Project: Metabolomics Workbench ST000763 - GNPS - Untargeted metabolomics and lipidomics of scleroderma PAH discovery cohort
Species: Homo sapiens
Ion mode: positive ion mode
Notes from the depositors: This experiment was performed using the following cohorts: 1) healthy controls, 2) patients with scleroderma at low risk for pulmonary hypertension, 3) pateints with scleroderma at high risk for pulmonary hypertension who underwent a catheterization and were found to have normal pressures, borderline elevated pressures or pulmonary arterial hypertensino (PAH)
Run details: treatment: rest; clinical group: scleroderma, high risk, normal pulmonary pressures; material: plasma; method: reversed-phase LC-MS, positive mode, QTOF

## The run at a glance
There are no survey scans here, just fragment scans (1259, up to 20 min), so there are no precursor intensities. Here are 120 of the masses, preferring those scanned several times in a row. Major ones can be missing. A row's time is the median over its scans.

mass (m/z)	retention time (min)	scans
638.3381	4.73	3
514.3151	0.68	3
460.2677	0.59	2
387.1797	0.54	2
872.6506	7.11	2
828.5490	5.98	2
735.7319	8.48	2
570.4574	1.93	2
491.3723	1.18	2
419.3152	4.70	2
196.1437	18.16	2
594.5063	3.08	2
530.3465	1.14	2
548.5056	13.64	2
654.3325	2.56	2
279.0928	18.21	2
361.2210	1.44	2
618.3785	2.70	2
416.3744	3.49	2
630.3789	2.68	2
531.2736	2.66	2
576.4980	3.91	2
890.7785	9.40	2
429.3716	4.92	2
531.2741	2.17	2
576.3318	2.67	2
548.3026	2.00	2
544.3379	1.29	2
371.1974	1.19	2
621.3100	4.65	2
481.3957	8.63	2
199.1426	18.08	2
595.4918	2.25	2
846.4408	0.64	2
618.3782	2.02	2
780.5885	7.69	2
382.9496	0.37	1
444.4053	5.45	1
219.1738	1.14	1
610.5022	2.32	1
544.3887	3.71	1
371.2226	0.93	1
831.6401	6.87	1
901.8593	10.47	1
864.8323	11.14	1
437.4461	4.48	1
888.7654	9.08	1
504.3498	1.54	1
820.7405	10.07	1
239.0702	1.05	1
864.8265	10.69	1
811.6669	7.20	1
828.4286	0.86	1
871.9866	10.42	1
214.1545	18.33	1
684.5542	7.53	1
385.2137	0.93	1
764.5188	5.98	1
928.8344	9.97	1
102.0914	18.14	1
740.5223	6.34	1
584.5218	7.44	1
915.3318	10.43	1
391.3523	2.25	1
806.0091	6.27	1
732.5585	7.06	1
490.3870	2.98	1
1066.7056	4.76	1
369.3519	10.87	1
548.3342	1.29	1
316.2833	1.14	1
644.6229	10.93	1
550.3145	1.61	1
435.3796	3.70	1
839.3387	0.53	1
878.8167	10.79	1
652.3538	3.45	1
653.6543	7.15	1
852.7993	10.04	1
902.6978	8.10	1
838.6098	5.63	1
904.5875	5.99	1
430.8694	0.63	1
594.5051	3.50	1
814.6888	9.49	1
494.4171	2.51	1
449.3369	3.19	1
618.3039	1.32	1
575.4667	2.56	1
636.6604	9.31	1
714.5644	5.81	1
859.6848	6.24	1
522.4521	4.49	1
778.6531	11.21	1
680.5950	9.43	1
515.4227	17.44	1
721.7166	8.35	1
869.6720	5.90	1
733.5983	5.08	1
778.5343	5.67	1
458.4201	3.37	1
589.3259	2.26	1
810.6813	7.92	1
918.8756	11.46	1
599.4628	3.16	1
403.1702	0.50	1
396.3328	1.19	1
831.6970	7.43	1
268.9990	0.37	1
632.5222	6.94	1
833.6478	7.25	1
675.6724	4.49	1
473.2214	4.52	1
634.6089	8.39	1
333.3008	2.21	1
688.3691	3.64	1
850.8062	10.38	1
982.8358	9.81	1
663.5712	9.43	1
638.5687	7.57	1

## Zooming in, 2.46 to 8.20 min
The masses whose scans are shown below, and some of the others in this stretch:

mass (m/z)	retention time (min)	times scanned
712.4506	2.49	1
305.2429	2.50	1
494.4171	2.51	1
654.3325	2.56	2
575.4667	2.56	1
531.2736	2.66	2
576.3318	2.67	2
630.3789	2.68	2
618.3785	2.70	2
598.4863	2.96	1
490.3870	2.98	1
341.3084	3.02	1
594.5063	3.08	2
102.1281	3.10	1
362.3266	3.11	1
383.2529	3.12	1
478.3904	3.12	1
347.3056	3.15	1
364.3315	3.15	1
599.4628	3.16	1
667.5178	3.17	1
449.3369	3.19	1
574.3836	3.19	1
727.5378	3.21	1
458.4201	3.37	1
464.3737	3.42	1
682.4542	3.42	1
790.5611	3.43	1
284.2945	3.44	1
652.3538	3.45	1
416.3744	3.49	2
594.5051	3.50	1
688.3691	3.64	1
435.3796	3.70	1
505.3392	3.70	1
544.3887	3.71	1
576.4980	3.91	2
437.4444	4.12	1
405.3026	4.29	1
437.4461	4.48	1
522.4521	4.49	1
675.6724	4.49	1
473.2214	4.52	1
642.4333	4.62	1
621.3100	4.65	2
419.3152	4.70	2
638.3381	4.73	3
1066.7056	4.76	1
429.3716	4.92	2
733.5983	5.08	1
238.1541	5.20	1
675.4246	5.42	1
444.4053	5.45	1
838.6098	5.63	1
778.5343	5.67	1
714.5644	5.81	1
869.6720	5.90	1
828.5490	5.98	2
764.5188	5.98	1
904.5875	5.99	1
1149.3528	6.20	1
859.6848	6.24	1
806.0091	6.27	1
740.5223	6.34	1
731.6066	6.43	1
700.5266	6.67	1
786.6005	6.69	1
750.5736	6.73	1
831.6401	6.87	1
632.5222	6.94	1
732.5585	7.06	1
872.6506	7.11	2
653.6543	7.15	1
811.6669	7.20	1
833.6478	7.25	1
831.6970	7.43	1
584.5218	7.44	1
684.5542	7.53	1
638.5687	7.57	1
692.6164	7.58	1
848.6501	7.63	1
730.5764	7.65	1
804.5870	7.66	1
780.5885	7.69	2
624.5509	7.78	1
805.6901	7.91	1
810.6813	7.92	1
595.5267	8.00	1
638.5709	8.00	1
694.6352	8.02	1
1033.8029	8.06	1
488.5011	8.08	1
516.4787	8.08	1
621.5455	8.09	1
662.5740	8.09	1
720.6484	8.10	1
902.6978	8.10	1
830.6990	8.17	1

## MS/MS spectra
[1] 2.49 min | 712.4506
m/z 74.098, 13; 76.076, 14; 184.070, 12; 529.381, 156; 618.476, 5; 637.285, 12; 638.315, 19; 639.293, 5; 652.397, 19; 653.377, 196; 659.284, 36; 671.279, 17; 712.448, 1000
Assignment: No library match. No formula scored well. Neutral losses: C3H9N to 653.377. Small ions: 76.076 C3H10NO+.

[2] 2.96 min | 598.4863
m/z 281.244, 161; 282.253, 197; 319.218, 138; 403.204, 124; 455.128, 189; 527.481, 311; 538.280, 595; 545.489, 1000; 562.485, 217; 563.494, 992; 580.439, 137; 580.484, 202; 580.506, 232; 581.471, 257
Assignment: Best ion formula, uncertain: C31H68NO9+. A better scan would help confirm this.

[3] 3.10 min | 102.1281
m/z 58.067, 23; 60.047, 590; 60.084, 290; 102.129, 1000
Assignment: Best ion formula, uncertain: C6H16N+.

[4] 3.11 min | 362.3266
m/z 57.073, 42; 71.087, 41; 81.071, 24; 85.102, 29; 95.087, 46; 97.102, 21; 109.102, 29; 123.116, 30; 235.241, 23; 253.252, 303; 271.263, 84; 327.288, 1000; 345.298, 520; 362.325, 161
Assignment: Likely the lipid MG 17:0 (C20H40O4, [M+NH4]+). (p = 0.83)

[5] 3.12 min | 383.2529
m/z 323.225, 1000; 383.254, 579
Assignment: Comes out with scan 4, and together they fit one molecule, C20H40O4, as [M+NH4]+ there and [M+K]+ here. So this ion is probably C20H40KO4+.

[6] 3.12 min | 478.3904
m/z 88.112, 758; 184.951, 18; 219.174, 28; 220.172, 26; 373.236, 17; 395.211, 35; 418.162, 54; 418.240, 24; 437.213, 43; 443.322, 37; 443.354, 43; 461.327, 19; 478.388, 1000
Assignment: Best ion formula, uncertain: C29H52NO4+. (p = 0.87) Likely class: Steroids and steroid derivatives. A better scan would help confirm this.

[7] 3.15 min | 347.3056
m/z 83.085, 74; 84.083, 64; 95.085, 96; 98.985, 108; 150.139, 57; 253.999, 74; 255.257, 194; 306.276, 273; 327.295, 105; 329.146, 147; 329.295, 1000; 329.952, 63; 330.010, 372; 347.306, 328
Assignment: The ion is C20H41O4+. The selected precursor is its M+2 isotope peak.

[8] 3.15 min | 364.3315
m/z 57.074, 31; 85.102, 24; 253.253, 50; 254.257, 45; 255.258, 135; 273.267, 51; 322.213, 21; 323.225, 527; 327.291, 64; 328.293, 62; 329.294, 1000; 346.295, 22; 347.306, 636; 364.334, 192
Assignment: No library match. No formula scored well. Neutral losses: NH3 to 347.306, H2O + NH3 to 329.294.

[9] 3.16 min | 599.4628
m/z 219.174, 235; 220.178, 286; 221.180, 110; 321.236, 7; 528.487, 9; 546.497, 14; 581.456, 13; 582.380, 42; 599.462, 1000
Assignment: Best ion formula, uncertain: C36H64NaO5+. This ion alone may not settle the call.

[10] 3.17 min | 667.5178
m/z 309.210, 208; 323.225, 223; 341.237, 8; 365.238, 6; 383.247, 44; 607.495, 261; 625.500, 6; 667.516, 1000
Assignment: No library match. Tentative formulas, best first: C45H67N2O2+, score 0.11. Neutral losses: C2H4O2 to 607.495.

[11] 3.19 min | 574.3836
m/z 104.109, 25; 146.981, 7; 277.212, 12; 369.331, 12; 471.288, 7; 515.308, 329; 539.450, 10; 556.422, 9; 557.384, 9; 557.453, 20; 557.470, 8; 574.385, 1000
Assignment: Ion C28H58NNaO7P+, likely [M+Na]+ of C28H58NO7P; structure open. (p = 0.84) Likely class: Glycerophospholipids.

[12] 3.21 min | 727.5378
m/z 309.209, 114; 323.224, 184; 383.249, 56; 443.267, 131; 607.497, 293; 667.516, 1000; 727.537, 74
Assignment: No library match. Tentative formulas, best first: C40H76N2O7P+, score 0.25. Neutral losses: C2H4O2 to 667.516.

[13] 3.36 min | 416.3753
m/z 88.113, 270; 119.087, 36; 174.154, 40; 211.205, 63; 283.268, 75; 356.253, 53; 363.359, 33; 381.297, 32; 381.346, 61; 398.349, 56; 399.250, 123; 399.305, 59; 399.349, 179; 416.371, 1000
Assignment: Best ion formula, uncertain: C24H50NO4+. A better scan would help confirm this.

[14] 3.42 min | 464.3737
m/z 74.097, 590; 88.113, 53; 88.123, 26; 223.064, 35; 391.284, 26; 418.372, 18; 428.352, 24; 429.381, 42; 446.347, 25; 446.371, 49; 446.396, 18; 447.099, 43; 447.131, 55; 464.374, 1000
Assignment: Best ion formula, uncertain: C28H50NO4+. A better scan would help confirm this. (p = 0.72)

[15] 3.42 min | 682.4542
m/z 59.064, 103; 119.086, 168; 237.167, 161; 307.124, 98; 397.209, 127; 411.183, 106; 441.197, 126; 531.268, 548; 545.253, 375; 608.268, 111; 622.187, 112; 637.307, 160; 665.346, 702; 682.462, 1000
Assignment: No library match. No formula scored well. Small ions: 119.086 C9H11+.

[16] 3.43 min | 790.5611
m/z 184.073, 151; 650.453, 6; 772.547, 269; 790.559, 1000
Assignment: Best ion formula, uncertain: C42H81NO10P+. (p = 0.64) Likely class: Glycerophospholipids.

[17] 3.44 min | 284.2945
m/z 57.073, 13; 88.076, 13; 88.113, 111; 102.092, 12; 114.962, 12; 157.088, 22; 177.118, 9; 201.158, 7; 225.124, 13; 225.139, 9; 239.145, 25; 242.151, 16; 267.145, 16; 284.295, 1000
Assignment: Ion C18H38NO+, likely [M+H]+ of C18H37NO; structure open.

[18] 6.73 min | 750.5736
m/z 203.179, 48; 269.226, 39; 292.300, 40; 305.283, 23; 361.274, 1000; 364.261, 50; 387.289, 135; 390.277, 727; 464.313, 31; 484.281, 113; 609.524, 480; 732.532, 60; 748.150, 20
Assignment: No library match. Tentative formulas, best first: C44H81NO6P+, score 0.15.

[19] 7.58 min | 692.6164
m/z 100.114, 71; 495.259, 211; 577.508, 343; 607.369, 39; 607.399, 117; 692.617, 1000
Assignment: The ion is C43H82NO5+. A better scan would help confirm this.

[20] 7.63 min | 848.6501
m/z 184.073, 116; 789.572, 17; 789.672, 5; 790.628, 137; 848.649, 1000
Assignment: Best ion formula, uncertain: C50H91NO7P+. (p = 0.65)

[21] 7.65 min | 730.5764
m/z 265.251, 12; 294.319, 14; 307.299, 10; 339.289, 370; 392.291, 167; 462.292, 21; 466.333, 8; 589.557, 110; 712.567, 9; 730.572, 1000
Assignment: A weak lead: PE O-36:2, C41H80NO7P, [M+H]+. (p = 0.55)

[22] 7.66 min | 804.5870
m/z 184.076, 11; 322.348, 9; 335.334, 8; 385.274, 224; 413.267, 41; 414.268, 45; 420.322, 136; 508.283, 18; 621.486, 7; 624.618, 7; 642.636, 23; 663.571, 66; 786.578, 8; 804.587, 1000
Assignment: Likely the lipid PE O-42:7 (C47H82NO7P, [M+H]+). (p = 0.72)

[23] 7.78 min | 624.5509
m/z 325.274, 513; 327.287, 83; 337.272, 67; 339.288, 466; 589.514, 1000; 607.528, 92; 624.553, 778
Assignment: The ion is C38H74NO5+.

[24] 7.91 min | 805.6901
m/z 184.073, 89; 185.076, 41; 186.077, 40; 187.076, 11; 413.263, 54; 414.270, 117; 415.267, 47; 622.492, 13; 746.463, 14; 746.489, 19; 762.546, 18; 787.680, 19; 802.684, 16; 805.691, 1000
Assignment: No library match. No formula scored well. Neutral losses: H2O to 787.680.

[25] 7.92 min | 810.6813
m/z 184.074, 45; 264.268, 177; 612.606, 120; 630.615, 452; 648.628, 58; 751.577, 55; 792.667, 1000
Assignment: A weak lead: HexCer 42:2;O2, C48H91NO8, [M+H]+. (p = 0.55)

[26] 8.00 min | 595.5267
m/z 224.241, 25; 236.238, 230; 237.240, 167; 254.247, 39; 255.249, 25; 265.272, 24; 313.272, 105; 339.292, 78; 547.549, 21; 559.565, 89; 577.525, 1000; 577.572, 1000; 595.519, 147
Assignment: Best ion formula, uncertain: C37H71O5+. This ion alone may not settle the call.

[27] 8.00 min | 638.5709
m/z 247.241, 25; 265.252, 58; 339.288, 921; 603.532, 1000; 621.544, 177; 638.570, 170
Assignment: Level 3: DG 18:1_18:1 | C39H72O5 | [M+NH4]+. Double-bond positions are not determined.

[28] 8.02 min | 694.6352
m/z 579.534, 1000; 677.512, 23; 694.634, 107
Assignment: Best ion formula, uncertain: C43H84NO5+. (p = 0.70)

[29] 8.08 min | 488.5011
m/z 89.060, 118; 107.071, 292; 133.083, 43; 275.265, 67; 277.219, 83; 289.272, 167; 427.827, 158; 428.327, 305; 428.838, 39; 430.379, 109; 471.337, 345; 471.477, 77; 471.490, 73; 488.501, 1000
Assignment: Best ion formula, uncertain: C30H66NO3+.

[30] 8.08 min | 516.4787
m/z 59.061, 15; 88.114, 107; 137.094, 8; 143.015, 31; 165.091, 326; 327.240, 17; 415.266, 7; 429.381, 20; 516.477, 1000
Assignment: Best ion formula, uncertain: C34H62NO2+. A better scan would help confirm this. (p = 0.87)

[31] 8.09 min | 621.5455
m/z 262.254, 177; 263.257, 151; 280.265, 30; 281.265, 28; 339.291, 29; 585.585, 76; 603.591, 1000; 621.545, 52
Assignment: Appears at about the same time as scan 27, and together they fit one molecule, C39H72O5, as [M+NH4]+ there and [M+H]+ here. That would make the ion C39H73O5+.

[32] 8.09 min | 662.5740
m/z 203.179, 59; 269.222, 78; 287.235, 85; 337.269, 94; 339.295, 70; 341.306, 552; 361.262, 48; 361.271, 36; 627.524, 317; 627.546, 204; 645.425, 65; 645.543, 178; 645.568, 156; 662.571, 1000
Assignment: The ion is C41H76NO5+. (p = 0.94) Likely class: Glycerolipids. A better scan would help confirm this.

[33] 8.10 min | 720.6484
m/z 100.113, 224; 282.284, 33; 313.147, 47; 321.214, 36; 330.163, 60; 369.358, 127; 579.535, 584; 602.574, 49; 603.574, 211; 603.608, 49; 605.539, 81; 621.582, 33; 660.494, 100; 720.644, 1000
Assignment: Best ion formula, uncertain: C45H86NO5+. (p = 0.56)

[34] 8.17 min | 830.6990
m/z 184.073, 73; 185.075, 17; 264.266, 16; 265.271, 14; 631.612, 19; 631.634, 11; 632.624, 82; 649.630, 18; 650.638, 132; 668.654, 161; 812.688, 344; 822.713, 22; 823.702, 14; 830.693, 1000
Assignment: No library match. No formula scored well. Neutral losses: H2O to 812.688, C6H12O6 to 650.638.

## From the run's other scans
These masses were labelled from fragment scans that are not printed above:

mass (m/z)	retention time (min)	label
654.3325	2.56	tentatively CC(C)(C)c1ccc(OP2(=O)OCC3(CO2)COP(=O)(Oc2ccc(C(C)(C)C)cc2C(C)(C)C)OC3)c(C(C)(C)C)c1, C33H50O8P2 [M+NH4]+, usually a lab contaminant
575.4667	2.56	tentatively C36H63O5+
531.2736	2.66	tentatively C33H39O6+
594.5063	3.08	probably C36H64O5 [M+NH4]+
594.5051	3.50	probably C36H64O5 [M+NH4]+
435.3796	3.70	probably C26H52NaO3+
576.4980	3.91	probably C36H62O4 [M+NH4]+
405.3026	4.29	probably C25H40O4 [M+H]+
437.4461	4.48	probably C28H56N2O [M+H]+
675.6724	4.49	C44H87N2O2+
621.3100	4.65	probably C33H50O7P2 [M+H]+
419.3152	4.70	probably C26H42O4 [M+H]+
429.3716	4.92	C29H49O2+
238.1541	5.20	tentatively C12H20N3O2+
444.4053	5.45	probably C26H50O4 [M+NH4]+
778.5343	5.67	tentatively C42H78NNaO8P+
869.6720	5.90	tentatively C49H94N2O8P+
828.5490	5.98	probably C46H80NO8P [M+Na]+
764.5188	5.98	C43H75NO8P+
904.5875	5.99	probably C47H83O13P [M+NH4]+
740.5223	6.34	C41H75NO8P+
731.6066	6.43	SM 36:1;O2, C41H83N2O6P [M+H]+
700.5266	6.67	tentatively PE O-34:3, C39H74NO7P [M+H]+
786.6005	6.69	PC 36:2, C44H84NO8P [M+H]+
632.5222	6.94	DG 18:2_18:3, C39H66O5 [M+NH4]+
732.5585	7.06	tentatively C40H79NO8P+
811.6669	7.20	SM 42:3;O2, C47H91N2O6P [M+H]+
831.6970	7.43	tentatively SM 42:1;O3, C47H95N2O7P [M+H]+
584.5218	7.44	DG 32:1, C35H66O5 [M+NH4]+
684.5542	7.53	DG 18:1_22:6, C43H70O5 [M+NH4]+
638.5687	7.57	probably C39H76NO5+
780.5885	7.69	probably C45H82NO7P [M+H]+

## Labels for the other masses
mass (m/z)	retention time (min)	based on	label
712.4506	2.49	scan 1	no label
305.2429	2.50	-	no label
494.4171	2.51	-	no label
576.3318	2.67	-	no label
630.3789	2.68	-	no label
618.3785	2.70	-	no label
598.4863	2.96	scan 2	tentatively C31H68NO9+
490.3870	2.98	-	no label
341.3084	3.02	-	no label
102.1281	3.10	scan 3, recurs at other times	tentatively C6H16N+ (perhaps background, or a peak's tail)
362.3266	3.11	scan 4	likely MG 17:0, C20H40O4 [M+NH4]+
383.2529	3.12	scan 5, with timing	probably [M+K]+ of the molecule that gives 362.3266 (likely MG 17:0)
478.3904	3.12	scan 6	tentatively C29H52NO4+
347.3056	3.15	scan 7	perhaps an isotope peak of C20H41O4+
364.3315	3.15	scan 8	no label
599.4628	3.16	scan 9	tentatively C36H64NaO5+
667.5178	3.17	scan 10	no label
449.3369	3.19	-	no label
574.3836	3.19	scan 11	probably C28H58NO7P [M+Na]+
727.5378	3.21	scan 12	no label
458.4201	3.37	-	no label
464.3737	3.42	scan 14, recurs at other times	tentatively C28H50NO4+ (perhaps background, or a peak's tail)
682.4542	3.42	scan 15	no label
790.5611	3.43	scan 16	tentatively C42H81NO10P+
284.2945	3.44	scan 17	probably C18H37NO [M+H]+
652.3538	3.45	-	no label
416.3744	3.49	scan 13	tentatively C24H50NO4+
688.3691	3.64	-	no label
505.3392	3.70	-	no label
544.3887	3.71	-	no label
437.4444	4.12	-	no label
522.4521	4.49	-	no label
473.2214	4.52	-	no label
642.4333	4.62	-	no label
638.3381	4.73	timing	probably [M+NH4]+ of the molecule that gives 621.3100 (C33H50O7P2)
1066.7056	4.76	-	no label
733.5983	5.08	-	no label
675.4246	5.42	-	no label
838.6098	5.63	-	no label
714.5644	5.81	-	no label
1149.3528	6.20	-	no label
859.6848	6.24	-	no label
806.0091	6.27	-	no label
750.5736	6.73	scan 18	no label
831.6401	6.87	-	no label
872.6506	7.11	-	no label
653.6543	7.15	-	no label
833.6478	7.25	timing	probably [M+Na]+ of the molecule that gives 811.6669 (SM 42:3;O2)
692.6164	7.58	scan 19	probably C43H82NO5+
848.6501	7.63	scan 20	tentatively C50H91NO7P+
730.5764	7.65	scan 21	tentatively PE O-36:2, C41H80NO7P [M+H]+
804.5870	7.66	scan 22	likely PE O-42:7, C47H82NO7P [M+H]+
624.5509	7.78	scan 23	probably C38H74NO5+
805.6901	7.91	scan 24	no label
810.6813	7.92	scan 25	tentatively HexCer 42:2;O2, C48H91NO8 [M+H]+
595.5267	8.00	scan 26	tentatively C37H71O5+
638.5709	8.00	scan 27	DG 18:1_18:1, C39H72O5 [M+NH4]+
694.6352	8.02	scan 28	tentatively C43H84NO5+
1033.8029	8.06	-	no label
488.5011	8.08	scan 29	tentatively C30H66NO3+
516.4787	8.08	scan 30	tentatively C34H62NO2+
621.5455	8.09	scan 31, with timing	probably [M+H]+ of the molecule that gives 638.5709 (DG 18:1_18:1)
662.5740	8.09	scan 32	probably C41H76NO5+
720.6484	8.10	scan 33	tentatively C45H86NO5+
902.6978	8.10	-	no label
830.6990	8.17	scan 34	no label

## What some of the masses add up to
- At 3.11 min, 2 masses probably come from one molecule, likely MG 17:0 (C20H40O4): 362.3266 [M+NH4]+ and 383.2529 [M+K]+.
- At 4.65 min, 2 masses probably come from one molecule, C33H50O7P2: 621.3100 [M+H]+ and 638.3381 [M+NH4]+.
- At 7.20 min, 2 masses probably come from one molecule, SM 42:3;O2 (C47H91N2O6P): 811.6669 [M+H]+ and 833.6478 [M+Na]+.
- At 8.00 min, 2 masses probably come from one molecule, DG 18:1_18:1 (C39H72O5): 638.5709 [M+NH4]+ and 621.5455 [M+H]+.